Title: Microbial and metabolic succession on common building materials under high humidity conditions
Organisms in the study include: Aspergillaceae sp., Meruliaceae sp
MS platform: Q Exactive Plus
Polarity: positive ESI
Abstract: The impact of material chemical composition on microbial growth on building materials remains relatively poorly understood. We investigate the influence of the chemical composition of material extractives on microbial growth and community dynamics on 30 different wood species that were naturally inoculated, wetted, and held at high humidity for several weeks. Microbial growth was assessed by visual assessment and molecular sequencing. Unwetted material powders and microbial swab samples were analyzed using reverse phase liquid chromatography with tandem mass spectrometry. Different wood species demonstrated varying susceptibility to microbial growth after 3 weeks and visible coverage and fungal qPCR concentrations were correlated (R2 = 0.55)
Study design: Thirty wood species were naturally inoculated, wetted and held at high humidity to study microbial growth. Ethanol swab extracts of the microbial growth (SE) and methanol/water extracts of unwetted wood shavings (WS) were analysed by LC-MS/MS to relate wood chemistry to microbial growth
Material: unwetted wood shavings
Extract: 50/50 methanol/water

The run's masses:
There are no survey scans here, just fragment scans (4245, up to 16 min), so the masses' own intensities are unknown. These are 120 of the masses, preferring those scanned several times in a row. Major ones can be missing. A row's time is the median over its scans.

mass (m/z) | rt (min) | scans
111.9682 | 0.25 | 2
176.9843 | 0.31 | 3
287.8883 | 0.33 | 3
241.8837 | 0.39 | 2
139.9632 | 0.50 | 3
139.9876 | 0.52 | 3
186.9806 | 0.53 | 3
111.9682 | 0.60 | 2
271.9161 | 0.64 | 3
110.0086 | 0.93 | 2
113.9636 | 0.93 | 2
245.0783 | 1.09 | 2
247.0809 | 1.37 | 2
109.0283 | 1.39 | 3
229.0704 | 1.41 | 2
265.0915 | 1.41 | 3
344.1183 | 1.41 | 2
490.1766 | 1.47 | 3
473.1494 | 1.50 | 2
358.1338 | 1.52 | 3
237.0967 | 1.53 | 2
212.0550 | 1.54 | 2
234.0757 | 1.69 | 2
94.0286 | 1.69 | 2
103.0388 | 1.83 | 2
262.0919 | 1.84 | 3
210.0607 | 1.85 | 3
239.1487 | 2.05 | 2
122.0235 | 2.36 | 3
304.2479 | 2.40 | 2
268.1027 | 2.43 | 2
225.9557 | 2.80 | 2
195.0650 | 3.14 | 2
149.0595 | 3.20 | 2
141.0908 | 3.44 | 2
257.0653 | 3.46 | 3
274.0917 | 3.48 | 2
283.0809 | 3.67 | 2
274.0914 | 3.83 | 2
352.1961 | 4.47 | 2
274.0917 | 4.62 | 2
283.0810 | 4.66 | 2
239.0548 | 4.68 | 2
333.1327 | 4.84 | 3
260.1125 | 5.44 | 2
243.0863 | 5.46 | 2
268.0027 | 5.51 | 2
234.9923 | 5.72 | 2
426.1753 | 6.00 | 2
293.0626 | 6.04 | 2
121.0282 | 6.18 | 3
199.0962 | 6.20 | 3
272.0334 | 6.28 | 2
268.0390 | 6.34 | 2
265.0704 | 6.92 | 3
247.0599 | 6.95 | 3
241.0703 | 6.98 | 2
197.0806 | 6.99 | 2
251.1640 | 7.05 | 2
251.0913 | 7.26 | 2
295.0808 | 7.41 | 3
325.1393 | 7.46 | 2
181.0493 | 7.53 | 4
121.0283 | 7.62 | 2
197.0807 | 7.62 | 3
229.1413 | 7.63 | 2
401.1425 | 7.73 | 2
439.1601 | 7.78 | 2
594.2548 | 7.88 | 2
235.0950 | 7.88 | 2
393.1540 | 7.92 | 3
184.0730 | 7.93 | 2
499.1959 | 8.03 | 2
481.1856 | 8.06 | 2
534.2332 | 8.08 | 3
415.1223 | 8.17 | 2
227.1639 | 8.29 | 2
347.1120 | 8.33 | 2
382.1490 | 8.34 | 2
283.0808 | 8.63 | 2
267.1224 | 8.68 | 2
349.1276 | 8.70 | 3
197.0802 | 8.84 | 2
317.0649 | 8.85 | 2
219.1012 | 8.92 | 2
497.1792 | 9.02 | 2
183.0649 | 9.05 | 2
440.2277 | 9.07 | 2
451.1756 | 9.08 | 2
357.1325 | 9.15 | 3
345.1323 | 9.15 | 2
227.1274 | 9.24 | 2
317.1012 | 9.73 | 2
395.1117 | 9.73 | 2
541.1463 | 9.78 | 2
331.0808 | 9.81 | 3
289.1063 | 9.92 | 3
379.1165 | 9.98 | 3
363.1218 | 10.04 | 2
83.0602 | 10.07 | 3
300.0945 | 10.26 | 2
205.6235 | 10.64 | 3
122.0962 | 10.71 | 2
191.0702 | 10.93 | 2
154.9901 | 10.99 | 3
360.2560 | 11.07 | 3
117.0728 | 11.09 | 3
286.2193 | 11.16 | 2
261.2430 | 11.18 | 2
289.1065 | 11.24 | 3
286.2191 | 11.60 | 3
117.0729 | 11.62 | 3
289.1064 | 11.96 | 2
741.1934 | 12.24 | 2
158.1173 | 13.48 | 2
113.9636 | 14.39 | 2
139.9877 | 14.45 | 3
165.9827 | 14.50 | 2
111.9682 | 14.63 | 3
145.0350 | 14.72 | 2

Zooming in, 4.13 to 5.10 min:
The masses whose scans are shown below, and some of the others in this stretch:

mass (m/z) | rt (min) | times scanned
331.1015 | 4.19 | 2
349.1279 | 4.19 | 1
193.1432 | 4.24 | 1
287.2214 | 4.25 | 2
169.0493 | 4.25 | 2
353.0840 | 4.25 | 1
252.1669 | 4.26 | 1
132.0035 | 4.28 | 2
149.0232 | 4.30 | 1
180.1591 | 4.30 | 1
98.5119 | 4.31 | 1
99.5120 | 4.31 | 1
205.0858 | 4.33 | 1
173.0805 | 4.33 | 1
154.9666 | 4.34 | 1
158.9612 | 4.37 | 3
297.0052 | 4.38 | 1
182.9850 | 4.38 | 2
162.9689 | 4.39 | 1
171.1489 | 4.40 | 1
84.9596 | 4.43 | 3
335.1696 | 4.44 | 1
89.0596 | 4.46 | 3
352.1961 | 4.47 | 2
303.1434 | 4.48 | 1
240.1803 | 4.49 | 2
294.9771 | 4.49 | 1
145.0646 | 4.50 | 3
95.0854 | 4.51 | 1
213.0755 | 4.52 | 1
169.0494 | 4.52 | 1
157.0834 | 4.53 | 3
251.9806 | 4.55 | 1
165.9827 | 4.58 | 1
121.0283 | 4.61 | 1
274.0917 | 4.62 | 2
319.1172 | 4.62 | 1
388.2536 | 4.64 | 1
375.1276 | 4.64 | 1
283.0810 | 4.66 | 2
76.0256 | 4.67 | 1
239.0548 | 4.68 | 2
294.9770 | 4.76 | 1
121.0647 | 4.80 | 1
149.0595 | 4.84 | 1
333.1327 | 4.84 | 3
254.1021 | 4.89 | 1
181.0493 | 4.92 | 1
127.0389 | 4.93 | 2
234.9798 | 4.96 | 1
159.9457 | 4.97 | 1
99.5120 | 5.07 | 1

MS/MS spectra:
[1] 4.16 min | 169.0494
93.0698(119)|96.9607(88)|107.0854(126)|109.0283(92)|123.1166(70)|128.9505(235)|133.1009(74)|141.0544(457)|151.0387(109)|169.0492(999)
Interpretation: C8H9O4+; most likely C8H8O4 as [M+H]+. No structure assigned.
Possible structures for C8H8O4 [M+H]+ (probability):
2,6-Dimethoxyquinone, COC1=CC(=O)C=C(OC)C1=O (16%)
2,5-Dimethoxy-1,4-benzoquinone, COC1=CC(=O)C(OC)=CC1=O (10%)
4,5-dimethoxycyclohexa-3,5-diene-1,2-dione, COC1=CC(=O)C(=O)C=C1OC (4%)
3,5-dimethoxycyclohexa-3,5-diene-1,2-dione, COC1=CC(=O)C(=O)C(OC)=C1 (4%)
other (66%)
Peaks:
109.0283 C6H5O2+ (C2H4O2 lost)
141.0544 C7H9O3+ (CO lost)
151.0387 C8H7O3+ (H2O lost)
169.0492 precursor

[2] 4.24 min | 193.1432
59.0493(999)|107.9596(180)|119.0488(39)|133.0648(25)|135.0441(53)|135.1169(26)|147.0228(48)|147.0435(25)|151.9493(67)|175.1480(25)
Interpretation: C9H21O4+; most likely C9H20O4 as [M+H]+. No structure assigned. Class: Organooxygen compounds.
Possible structures for C9H20O4 [M+H]+ (probability):
2-[2-(2-hydroxypropoxy)propoxy]propan-1-ol, CC(O)COC(C)COC(C)CO (26%)
3-[3-(3-hydroxypropoxy)propoxy]propan-1-ol, OCCCOCCCOCCCO (3%)
other (71%)
Peaks:
59.0493 C3H7O+

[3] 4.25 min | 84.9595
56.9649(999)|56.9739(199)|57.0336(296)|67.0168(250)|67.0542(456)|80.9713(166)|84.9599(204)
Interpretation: Likely inorganic or metal-containing ion. A better scan would help confirm this.

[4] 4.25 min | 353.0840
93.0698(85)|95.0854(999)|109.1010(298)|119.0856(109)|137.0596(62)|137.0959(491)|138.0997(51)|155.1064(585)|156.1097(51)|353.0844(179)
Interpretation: Fragments with one fitting formula: 119.0856 C9H11+, 109.1010 C8H13+, 95.0854 C7H11+, 93.0698 C7H9+. Ranked ion formulas (unconfirmed): C20H17O4S+, score 0.40; C14H18NaO9+, score 0.40; C16H17O9+, score 0.19.

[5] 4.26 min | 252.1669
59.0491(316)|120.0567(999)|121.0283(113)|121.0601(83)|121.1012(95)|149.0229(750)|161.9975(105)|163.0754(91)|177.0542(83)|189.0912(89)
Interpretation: Fragments with one fitting formula: 59.0491 C3H7O+.

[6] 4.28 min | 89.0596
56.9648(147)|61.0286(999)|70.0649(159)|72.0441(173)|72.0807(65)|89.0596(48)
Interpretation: Neutral losses: C2H4 to 61.0286. Fragments with one fitting formula: 61.0286 C2H5O2+.

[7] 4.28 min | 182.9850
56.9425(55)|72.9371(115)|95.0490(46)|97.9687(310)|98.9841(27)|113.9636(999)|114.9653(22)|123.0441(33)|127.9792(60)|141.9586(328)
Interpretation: Likely inorganic or metal-containing ion.

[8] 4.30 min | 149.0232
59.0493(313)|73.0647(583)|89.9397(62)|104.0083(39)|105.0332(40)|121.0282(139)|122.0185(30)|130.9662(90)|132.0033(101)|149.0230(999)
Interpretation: Ion formula probably C8H5O3+. May be an in-source fragment.

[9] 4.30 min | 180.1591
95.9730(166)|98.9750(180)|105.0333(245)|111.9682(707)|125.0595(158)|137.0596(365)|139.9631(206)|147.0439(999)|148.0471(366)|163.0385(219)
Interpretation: Ion formula probably C8H22NO3+. Another ion of the same compound would help confirm this. Much of the strong signal is not assigned to this ion.

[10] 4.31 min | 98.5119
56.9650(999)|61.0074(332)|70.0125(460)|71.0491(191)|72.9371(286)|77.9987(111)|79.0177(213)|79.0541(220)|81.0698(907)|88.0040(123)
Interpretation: Not annotated.

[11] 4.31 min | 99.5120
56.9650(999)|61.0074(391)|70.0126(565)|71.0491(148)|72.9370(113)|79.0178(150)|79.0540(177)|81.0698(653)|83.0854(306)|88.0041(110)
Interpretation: Unassigned.

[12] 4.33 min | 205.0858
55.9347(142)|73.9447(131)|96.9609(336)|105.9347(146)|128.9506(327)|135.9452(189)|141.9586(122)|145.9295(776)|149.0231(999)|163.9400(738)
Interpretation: Ion formula probably C12H13O3+. May be an in-source fragment. Much of the strong signal is not assigned to this ion.

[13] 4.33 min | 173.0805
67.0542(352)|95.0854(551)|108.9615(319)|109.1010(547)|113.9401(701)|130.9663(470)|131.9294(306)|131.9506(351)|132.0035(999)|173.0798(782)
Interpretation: Ion formula probably C8H13O4+. A better scan would help confirm this. Much of the strong signal is not assigned to this ion.

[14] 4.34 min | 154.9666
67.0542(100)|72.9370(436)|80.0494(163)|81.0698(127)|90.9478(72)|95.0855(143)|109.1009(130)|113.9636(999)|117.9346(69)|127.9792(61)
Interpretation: Likely inorganic or metal-containing ion.

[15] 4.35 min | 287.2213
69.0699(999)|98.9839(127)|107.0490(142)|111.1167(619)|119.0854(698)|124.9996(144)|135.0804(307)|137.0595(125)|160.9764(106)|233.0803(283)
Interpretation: Best structure, with high confidence: 2,2,4-Trimethyl-1,3-pentadienol diisobutyrate, CC(C)C(=O)OCC(C)(C)C(OC(=O)C(C)C)C(C)C (C16H30O4, [M+H]+). Class: Carboxylic acids and derivatives.
Possible structures for C16H30O4 [M+H]+ (probability):
2,2,4-Trimethyl-1,3-pentadienol diisobutyrate, CC(C)C(=O)OCC(C)(C)C(OC(=O)C(C)C)C(C)C (92%)
other (8%)
Peaks:
69.0699 C5H9+
107.0490 C7H7O+
111.1167 C8H15+
119.0854 C9H11+
135.0804 C9H11O+
137.0595 C8H9O2+

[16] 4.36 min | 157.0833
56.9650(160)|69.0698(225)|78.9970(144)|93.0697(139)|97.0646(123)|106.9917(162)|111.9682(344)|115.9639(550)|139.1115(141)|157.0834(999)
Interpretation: Ion formula probably C6H14NaO3+. Another ion of the same compound would help confirm this. Much of the strong signal is not assigned to this ion.

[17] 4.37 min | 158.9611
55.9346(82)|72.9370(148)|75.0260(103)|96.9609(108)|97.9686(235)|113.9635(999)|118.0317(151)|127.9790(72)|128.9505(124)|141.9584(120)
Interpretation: Likely inorganic or metal-containing ion.

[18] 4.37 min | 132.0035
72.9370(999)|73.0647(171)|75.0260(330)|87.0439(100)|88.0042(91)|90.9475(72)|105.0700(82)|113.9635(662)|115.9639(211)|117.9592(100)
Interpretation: Unknown.

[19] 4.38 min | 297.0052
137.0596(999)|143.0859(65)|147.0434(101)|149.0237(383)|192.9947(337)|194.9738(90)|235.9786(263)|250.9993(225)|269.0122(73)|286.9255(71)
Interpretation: Neutral losses: CH2O2 to 250.9993. Ranked ion formulas (unconfirmed): C12H9O7S+, score 0.78. If right, neutral C12H8O7S, [M+H]+. If C12H9O7S+: peaks explained: 269.0122 C11H9O6S+, 250.9993 C11H7O5S+, 192.9947 C9H5O3S+, 149.0237 C8H5O3+, 147.0434 C9H7O2+.

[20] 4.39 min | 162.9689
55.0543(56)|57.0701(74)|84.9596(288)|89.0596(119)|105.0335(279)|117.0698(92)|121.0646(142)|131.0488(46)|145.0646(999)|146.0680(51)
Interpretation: Unassigned.

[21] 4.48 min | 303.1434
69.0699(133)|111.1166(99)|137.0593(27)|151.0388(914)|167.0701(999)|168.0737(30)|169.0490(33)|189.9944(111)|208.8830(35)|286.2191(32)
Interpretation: Ranked ion formulas (unconfirmed): C14H23O7+, score 0.53. If right, neutral C14H22O7, [M+H]+. If C14H23O7+: assigned product ions: 167.0701 C9H11O3+, 151.0388 C8H7O3+, 111.1166 C8H15+, 69.0699 C5H9+.

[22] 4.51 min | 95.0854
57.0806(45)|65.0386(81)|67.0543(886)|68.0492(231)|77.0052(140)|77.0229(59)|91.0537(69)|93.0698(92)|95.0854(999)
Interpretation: Composition C7H11+; not identified further. A better scan would help confirm this.
Peaks:
65.0386 C5H5+ (C2H6 lost)
67.0543 C5H7+ (C2H4 lost)
95.0854 precursor

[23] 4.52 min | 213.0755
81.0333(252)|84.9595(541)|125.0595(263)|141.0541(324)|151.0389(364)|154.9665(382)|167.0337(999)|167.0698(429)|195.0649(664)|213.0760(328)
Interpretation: C10H13O5+; most likely C10H12O5 as [M+H]+. No structure assigned. Class: Organooxygen compounds.
Peaks:
81.0333 C5H5O+
125.0595 C7H9O2+ (C3H4O3 lost)
141.0541 C7H9O3+ (C3H4O2 lost)
151.0389 C8H7O3+ (C2H6O2 lost)
167.0337 C8H7O4+ (C2H6O lost)
167.0698 C9H11O3+ (CH2O2 lost)
195.0649 C10H11O4+ (H2O lost)
213.0760 precursor

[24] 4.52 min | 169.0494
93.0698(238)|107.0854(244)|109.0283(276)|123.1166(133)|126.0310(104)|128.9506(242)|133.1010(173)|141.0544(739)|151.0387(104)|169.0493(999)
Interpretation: C8H9O4+; most likely C8H8O4 as [M+H]+. No structure assigned.
Possible structures for C8H8O4 [M+H]+ (probability):
2,6-Dimethoxyquinone, COC1=CC(=O)C=C(OC)C1=O (16%)
2,5-Dimethoxy-1,4-benzoquinone, COC1=CC(=O)C(OC)=CC1=O (10%)
4,5-dimethoxycyclohexa-3,5-diene-1,2-dione, COC1=CC(=O)C(=O)C=C1OC (4%)
3,5-dimethoxycyclohexa-3,5-diene-1,2-dione, COC1=CC(=O)C(=O)C(OC)=C1 (4%)
other (66%)
Peaks:
109.0283 C6H5O2+ (C2H4O2 lost)
126.0310 C6H6O3+•
141.0544 C7H9O3+ (CO lost)
151.0387 C8H7O3+ (H2O lost)
169.0493 precursor

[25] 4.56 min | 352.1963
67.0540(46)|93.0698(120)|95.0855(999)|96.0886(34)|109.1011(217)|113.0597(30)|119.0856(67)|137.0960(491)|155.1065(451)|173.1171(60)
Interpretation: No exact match. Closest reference: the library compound, CC1=C(COC2OC(CO)C(O)C(O)C2O)C(C(CO)C(=O)O)CC1 ([M+NH4]+ 380.1915), shifted by -27.9949 (-CO). Likely C15H26O8, observed as [M+NH4]+. The scaffold is a hypothesis.
Peaks:
67.0540 C5H7+
93.0698 C7H9+
95.0855 C7H11+
109.1011 C8H13+
119.0856 C9H11+
137.0960 C9H13O+
155.1065 C9H15O2+

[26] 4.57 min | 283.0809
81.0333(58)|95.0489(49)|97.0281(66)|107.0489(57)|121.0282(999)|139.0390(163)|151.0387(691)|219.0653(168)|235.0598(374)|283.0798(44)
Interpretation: Composition C13H15O7+; not identified further.
Peaks:
81.0333 C5H5O+
95.0489 C6H7O+
97.0281 C5H5O2+
107.0489 C7H7O+
121.0282 C7H5O2+
139.0390 C7H7O3+
151.0387 C8H7O3+
219.0653 C12H11O4+ (CH2O2 + H2O lost)
235.0598 C12H11O5+ (CH4O2 lost)
283.0798 precursor

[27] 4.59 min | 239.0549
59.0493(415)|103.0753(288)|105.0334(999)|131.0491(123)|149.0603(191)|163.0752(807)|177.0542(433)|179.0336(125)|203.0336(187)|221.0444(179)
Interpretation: C11H11O6+; most likely C11H10O6 as [M+H]+. No structure assigned.
Possible structures for C11H10O6 [M+H]+ (probability):
2-benzoyl-2-hydroxybutanedioic acid, O=C(O)CC(O)(C(=O)O)C(=O)c1ccccc1 (15%)
other (85%)
Peaks:
59.0493 C3H7O+
105.0334 C7H5O+
131.0491 C9H7O+
149.0603 C9H9O2+ (C2H2O4 lost)
177.0542 C10H9O3+ (CH2O3 lost)
179.0336 C9H7O4+ (C2H4O2 lost)
203.0336 C11H7O4+ (2 H2O lost)
221.0444 C11H9O5+ (H2O lost)

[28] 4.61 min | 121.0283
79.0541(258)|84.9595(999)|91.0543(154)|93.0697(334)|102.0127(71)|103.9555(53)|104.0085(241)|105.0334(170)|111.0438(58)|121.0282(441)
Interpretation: Composition C7H5O2+; not identified further. Another ion of the same compound would help confirm this. Much of the strong signal is not assigned to this ion.

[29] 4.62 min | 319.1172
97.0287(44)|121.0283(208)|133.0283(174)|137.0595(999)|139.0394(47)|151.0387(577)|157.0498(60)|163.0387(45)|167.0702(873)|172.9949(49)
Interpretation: C17H19O6+; most likely C17H18O6 as [M+H]+. No structure assigned. Class: Stilbenes.
Peaks:
97.0287 C5H5O2+
121.0283 C7H5O2+
133.0283 C8H5O2+
137.0595 C8H9O2+
139.0394 C7H7O3+
151.0387 C8H7O3+
157.0498 C7H9O4+
163.0387 C9H7O3+
167.0702 C9H11O3+

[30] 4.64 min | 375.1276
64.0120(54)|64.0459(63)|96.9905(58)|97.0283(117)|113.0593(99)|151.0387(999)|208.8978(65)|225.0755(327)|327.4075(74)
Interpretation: Ranked ion formulas (unconfirmed): C14H24NaO10+, score 0.09.

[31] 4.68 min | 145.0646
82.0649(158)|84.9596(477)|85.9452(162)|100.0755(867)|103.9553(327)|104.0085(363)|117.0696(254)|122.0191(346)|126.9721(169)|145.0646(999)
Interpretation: Ion formula probably C10H9O+. This spectrum alone may not be enough to confirm it. Much of the strong signal is not assigned to this ion.

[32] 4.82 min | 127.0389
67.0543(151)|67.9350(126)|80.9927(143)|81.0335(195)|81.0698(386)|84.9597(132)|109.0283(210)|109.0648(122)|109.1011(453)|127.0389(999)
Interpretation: Ion formula probably C6H7O3+.

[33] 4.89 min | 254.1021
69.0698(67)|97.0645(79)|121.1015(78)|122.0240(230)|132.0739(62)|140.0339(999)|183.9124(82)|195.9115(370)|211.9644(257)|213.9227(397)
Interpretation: C12H16NO5+; most likely C12H15NO5 as [M+H]+. No structure assigned.
Peaks:
69.0698 C5H9+
97.0645 C6H9O+
121.1015 C9H13+
122.0240 C6H4NO2+
140.0339 C6H6NO3+

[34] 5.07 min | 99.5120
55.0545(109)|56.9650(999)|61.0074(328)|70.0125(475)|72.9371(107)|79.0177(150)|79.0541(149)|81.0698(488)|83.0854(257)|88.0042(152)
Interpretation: Unknown.

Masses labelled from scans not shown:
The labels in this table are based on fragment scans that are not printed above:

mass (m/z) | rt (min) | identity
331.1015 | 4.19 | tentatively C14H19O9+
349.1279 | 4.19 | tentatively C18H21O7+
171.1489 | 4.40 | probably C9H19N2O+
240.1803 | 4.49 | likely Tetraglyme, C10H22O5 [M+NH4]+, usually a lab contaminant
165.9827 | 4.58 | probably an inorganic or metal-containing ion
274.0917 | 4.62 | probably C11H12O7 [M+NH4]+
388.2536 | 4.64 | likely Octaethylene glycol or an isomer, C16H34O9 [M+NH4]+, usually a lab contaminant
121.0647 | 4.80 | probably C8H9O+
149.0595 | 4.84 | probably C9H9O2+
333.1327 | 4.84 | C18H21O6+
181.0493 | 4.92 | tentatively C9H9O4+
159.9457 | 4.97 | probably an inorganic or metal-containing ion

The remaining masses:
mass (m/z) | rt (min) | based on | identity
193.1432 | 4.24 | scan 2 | probably C9H20O4 [M+H]+
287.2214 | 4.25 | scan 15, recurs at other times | 2,2,4-Trimethyl-1,3-pentadienol diisobutyrate, C16H30O4 [M+H]+, usually a lab contaminant (perhaps background, or a peak's tail)
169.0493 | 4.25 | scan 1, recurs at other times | probably C8H8O4 [M+H]+ (perhaps background, or a peak's tail)
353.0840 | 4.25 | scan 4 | not assigned
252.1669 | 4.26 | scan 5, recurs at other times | not assigned (perhaps background, or a peak's tail)
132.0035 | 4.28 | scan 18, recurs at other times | not assigned (perhaps background, or a peak's tail)
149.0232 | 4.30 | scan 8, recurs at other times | tentatively C8H5O3+ (perhaps background, or a peak's tail)
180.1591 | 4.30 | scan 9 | tentatively C8H22NO3+ (the spectrum may be mixed)
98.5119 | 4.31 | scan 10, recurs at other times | not assigned (perhaps background, or a peak's tail)
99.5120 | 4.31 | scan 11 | not assigned
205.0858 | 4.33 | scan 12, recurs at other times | tentatively C12H13O3+ (the spectrum may be mixed) (perhaps background, or a peak's tail)
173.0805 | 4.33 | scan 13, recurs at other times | tentatively C8H13O4+ (the spectrum may be mixed) (perhaps background, or a peak's tail)
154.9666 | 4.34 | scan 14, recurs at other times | probably an inorganic or metal-containing ion (perhaps background, or a peak's tail)
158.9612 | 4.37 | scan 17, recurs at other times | probably an inorganic or metal-containing ion (perhaps background, or a peak's tail)
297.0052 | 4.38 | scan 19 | not assigned
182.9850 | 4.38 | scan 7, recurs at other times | probably an inorganic or metal-containing ion (perhaps background, or a peak's tail)
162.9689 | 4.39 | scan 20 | not assigned
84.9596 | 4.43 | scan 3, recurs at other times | probably an inorganic or metal-containing ion (perhaps background, or a peak's tail)
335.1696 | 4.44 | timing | probably [M+H]+ of the molecule that gives 352.1961 (C15H26O8)
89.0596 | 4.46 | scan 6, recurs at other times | not assigned (perhaps background, or a peak's tail)
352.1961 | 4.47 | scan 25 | probably C15H26O8 [M+NH4]+
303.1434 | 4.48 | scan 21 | not assigned
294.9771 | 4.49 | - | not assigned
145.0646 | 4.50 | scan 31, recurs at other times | tentatively C10H9O+ (the spectrum may be mixed) (perhaps background, or a peak's tail)
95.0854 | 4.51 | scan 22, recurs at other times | probably C7H11+ (perhaps background, or a peak's tail)
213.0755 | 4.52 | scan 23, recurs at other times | probably C10H12O5 [M+H]+ (perhaps background, or a peak's tail)
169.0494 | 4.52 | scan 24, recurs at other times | probably C8H8O4 [M+H]+ (perhaps background, or a peak's tail)
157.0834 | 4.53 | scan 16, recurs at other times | tentatively C6H14NaO3+ (the spectrum may be mixed) (perhaps background, or a peak's tail)
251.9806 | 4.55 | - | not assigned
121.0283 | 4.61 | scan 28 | probably C7H5O2+ (the spectrum may be mixed)
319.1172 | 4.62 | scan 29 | probably C17H18O6 [M+H]+
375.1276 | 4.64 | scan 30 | not assigned
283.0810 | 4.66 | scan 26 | C13H15O7+
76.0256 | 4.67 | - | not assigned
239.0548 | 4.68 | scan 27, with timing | probably [M+H-H2O]+ of the molecule that gives 274.0917 (C11H12O7)
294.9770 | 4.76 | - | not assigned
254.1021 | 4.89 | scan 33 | probably C12H15NO5 [M+H]+
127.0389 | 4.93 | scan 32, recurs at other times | tentatively C6H7O3+ (perhaps background, or a peak's tail)
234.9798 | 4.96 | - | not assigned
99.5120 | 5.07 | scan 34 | not assigned

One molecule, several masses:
- At 4.47 min, 2 masses probably come from one molecule, C15H26O8: 352.1961 [M+NH4]+ and 335.1696 [M+H]+.
- At 4.62 min, 2 masses probably come from one molecule, C11H12O7: 274.0917 [M+NH4]+ and 239.0548 [M+H-H2O]+.